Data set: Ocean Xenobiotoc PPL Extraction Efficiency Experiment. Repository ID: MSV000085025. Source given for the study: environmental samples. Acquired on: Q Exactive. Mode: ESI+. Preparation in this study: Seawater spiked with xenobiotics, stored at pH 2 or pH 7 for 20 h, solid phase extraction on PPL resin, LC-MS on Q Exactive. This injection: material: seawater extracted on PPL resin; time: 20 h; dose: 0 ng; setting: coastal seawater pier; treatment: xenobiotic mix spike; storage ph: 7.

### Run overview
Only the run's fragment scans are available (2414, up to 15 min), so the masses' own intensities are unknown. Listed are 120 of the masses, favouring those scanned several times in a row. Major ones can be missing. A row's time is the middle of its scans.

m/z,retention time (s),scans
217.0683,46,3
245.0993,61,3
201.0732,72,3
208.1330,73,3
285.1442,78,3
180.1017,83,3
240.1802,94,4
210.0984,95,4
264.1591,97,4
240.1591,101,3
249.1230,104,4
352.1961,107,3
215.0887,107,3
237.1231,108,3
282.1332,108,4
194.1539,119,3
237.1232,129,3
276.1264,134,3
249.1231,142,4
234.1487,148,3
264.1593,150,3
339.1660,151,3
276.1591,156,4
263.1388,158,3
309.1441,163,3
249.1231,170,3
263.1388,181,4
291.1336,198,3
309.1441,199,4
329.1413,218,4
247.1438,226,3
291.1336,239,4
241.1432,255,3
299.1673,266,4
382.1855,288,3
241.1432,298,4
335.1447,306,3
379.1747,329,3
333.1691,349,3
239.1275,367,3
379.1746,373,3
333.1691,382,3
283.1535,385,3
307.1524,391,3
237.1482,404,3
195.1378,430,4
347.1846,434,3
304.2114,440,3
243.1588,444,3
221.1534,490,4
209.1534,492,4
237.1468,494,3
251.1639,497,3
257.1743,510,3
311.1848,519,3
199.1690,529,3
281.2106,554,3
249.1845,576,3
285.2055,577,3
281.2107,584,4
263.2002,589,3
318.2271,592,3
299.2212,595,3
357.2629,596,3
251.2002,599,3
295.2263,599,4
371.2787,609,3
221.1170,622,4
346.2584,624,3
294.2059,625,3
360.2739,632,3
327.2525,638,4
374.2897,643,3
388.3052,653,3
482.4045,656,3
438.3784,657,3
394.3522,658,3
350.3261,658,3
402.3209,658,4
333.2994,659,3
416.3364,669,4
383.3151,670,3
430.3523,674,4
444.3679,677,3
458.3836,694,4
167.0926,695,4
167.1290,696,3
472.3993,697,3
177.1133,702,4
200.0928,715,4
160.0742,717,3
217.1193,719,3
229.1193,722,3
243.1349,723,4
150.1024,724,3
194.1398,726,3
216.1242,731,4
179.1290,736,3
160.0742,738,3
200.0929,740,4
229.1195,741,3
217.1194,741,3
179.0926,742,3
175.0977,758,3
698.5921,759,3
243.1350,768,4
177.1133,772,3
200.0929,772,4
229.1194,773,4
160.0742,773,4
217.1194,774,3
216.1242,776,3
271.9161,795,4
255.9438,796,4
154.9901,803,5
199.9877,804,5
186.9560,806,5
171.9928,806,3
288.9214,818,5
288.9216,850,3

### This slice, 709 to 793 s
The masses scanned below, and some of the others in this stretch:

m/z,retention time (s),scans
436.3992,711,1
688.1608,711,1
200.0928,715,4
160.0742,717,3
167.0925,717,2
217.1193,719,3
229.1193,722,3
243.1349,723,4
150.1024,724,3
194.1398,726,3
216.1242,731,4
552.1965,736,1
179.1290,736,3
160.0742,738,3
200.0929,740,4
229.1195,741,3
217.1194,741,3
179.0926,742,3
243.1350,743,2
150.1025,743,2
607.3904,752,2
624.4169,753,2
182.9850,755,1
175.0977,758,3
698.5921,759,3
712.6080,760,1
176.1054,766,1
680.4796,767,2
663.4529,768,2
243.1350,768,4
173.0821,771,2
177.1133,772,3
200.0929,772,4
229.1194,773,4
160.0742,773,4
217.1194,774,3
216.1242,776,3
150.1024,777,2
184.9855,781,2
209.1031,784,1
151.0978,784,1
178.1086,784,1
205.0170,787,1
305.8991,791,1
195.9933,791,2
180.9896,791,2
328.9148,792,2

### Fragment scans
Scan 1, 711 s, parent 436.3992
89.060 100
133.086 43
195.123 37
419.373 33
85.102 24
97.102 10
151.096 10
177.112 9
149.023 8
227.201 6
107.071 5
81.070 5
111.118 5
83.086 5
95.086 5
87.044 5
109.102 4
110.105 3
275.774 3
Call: Likely 2-[2-[2-(2-hexadecoxyethoxy)ethoxy]ethoxy]ethanol, CCCCCCCCCCCCCCCCOCCOCCOCCOCCO or a close isomer (C24H50O5, [M+NH4]+). Confidence 0.72. Class: Organooxygen compounds.
Peak assignments:
  81.070 C6H9+
  83.086 C6H11+
  85.102 C6H13+
  87.044 C4H7O2+
  95.086 C7H11+
  97.102 C7H13+
  107.071 C4H11O3+
  111.118 C8H15+
  151.096 C6H15O4+
  195.123 C8H19O5+
  227.201 C14H27O2+
  419.373 C24H51O5+ (NH3 lost)

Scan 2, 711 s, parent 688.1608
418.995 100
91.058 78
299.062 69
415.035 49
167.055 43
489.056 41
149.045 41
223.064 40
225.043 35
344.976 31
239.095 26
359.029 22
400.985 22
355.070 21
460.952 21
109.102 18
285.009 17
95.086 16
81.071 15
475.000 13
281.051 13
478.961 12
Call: Small ions: 149.045 C5H9O5+, 109.102 C8H13+, 95.086 C7H11+.

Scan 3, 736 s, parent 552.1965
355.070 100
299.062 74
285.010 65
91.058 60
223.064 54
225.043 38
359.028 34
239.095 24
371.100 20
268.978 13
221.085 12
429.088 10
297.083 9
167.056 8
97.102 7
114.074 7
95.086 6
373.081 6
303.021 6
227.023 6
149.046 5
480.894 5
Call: Reads as siloxane background ion. Confidence 0.95.

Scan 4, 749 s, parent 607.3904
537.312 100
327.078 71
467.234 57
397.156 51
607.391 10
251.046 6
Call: Ion C38H56O4P+, likely [M+H]+ of C38H55O4P; structure open.

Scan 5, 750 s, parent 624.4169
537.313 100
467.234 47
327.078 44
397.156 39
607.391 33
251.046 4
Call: Elutes with scan 4, and the two masses fit one molecule, C38H55O4P, as [M+H]+ there and [M+NH4]+ here. The ion is then C38H59NO4P+.
Structure candidates for C38H55O4P [M+NH4]+, most likely first:
  CCC(C)(C)c1ccc(OP(=O)(Oc2ccccc2)Oc2ccc(C(C)(C)CC)cc2C(C)(C)CC)c(C(C)(C)CC)c1 (in silico), p=0.12
  CCC(C)(C)c1ccc(OP(=O)(Oc2ccc(C(C)(C)CC)cc2)Oc2ccc(C(C)(C)CC)cc2C(C)(C)CC)cc1 (in silico), p=0.03
  other, p=0.85
Peak assignments:
  397.156 C23H26O4P+
  467.234 C28H36O4P+ (C10H23N lost)
  537.313 C33H46O4P+ (C5H13N lost)
  607.391 C38H56O4P+ (NH3 lost)

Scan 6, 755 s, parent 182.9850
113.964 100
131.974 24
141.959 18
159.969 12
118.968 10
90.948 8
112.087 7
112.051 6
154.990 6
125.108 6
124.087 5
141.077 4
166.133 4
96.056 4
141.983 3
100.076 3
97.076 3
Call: No confident match or formula.

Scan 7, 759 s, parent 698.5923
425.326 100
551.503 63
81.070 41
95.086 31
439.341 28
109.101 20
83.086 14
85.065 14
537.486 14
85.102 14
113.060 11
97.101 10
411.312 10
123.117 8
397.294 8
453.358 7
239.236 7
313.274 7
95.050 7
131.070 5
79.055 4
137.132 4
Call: Ion C41H80NO7+, likely [M+NH4]+ of C41H76O7; structure open. Confidence 0.93. Class: Glycerolipids.
Peak assignments:
  81.070 C6H9+
  83.086 C6H11+
  85.065 C5H9O+
  85.102 C6H13+
  95.050 C6H7O+
  95.086 C7H11+
  97.101 C7H13+
  109.101 C8H13+
  113.060 C6H9O2+
  123.117 C9H15+
  131.070 C6H11O3+
  313.274 C19H37O3+
  411.312 C24H43O5+
  425.326 C25H45O5+
  453.358 C27H49O5+

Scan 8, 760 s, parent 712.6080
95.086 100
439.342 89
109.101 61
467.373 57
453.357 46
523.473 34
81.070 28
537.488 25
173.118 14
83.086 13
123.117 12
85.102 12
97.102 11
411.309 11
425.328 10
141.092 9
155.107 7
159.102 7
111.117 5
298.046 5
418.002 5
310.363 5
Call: Tentative composition C42H82NO7+.
Peak assignments:
  81.070 C6H9+
  83.086 C6H11+
  85.102 C6H13+
  95.086 C7H11+
  97.102 C7H13+
  109.101 C8H13+
  111.117 C8H15+
  123.117 C9H15+
  141.092 C8H13O2+
  155.107 C9H15O2+
  159.102 C8H15O3+
  173.118 C9H17O3+
  425.328 C25H45O5+
  439.342 C26H47O5+
  453.357 C27H49O5+
  467.373 C28H51O5+
  523.473 C33H63O4+ (C9H19NO3 lost)
  537.488 C34H65O4+ (C8H17NO3 lost)

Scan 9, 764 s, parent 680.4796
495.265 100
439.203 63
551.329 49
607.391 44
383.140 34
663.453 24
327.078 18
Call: The ion is C42H67NO4P+.

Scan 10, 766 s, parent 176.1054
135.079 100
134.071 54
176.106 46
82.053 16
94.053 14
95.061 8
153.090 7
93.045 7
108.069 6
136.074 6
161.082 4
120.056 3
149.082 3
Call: Small ions: 134.071 C7H8N3+.

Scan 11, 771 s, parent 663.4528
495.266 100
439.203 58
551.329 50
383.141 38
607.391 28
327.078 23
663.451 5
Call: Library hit: Tris(2,4-di-tert-butylphenyl)phosphate; C42H63O4P; [M+H]+; CC(C)(C)c1ccc(OP(=O)(Oc2ccc(C(C)(C)C)cc2C(C)(C)C)Oc2ccc(C(C)(C)C)cc2C(C)(C)C)c(C(C)(C)C)c1. No standard was run, so an isomer is possible. (Organic phosphoric acids and derivatives).
Peak assignments:
  383.141 C22H24O4P+
  439.203 C26H32O4P+
  495.266 C30H40O4P+ (C12H24 lost)
  551.329 C34H48O4P+ (C8H16 lost)
  607.391 C38H56O4P+ (C4H8 lost)
  663.451 C42H64O4P+ (precursor)

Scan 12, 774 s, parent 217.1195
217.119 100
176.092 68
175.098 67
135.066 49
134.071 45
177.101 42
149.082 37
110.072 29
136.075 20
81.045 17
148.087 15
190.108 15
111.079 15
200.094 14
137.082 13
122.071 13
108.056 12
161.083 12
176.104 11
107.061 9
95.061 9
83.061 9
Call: Tentative composition C10H13N6+. Confidence 0.74.
Peak assignments:
  81.045 C4H5N2+ (C6H8N4 lost)
  83.061 C4H7N2+ (C6H6N4 lost)
  95.061 C5H7N2+ (C5H6N4 lost)
  107.061 C6H7N2+ (C4H6N4 lost)
  108.056 C5H6N3+ (C5H7N3 lost)
  110.072 C5H8N3+ (C5H5N3 lost)
  122.071 C6H8N3+ (C4H5N3 lost)
  134.071 C7H8N3+ (C3H5N3 lost)
  135.066 C6H7N4+ (C4H6N2 lost)
  136.075 C6H8N4+•
  137.082 C6H9N4+ (C4H4N2 lost)
  148.087 C8H10N3+ (C2H3N3 lost)
  149.082 C7H9N4+ (C3H4N2 lost)
  161.083 C8H9N4+ (C2H4N2 lost)
  175.098 C9H11N4+ (CH2N2 lost)
  176.092 C8H10N5+ (C2H3N lost)
  177.101 C8H11N5+•
  190.108 C9H12N5+ (HCN lost)
  200.094 C10H10N5+ (NH3 lost)
  217.119 C10H13N6+ (precursor)

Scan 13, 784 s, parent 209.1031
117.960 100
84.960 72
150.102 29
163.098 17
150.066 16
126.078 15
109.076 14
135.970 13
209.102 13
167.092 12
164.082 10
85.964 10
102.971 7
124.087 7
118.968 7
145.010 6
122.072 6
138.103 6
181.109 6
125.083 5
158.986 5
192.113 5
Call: Ion C9H13N4O2+, likely [M+H]+ of C9H12N4O2; structure open. Much of the strong signal is not assigned to this ion.

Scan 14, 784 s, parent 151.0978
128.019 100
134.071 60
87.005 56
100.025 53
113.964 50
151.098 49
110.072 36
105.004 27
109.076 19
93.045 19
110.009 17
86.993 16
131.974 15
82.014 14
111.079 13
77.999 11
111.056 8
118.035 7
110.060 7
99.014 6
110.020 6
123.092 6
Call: The ion is C7H11N4+. A better scan would help confirm this. Much of the strong signal is not assigned to this ion.

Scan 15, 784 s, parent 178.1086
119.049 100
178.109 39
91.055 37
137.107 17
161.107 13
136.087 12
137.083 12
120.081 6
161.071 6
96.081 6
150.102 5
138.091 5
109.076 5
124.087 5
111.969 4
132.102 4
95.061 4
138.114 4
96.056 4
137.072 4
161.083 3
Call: Tentative composition C8H12N5+.

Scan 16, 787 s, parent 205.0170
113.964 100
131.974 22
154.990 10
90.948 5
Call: Reads as inorganic or metal-containing ion. Confidence 0.80.

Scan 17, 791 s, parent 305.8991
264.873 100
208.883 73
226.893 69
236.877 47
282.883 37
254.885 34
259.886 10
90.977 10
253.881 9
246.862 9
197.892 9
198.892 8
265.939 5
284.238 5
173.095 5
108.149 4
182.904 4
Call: Reads as inorganic or metal-containing ion. Confidence 0.80.

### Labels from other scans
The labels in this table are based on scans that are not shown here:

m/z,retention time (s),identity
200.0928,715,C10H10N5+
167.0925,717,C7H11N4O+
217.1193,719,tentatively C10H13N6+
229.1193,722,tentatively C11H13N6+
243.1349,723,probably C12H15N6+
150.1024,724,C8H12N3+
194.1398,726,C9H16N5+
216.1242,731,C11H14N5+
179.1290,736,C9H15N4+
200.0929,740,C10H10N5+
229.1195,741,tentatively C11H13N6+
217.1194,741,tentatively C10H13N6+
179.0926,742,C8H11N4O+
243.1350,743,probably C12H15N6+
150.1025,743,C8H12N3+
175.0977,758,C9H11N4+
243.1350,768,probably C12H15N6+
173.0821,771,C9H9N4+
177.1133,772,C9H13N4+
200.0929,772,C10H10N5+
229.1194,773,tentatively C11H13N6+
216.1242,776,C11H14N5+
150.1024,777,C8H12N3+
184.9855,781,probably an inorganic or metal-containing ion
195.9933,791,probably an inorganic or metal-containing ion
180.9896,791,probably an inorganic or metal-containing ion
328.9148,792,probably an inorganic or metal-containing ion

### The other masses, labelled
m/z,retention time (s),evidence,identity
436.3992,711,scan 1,"likely 2-[2-[2-(2-hexadecoxyethoxy)ethoxy]ethoxy]ethanol or an isomer, C24H50O5 [M+NH4]+, usually a lab contaminant"
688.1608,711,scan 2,unknown
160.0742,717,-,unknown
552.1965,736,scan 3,probably a siloxane background ion
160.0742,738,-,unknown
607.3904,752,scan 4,probably C38H55O4P [M+H]+
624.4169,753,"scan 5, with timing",probably [M+NH4]+ of the molecule that gives 607.3904 (C38H55O4P)
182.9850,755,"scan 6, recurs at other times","unknown (perhaps background, or a peak's tail)"
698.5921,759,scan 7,probably C41H76O7 [M+NH4]+
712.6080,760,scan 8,tentatively C42H82NO7+
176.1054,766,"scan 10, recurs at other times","unknown (perhaps background, or a peak's tail)"
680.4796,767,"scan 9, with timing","probably [M+NH4]+ of the molecule that gives 663.4529 (putatively Tris(2,4-di-tert-butylphenyl)phosphate), usually a lab contaminant"
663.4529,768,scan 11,"putatively Tris(2,4-di-tert-butylphenyl)phosphate, C42H63O4P [M+H]+, usually a lab contaminant"
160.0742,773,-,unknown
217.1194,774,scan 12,tentatively C10H13N6+
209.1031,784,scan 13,probably C9H12N4O2 [M+H]+ (the spectrum may be mixed)
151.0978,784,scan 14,probably C7H11N4+ (the spectrum may be mixed)
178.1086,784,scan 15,tentatively C8H12N5+
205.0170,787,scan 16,probably an inorganic or metal-containing ion
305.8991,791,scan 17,probably an inorganic or metal-containing ion

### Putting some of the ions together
- At 752 s, 2 masses probably come from one molecule, C38H55O4P: 607.3904 [M+H]+ and 624.4169 [M+NH4]+.
- At 768 s, 2 masses probably come from one molecule, putatively Tris(2,4-di-tert-butylphenyl)phosphate (C42H63O4P), usually a lab contaminant: 663.4529 [M+H]+ and 680.4796 [M+NH4]+.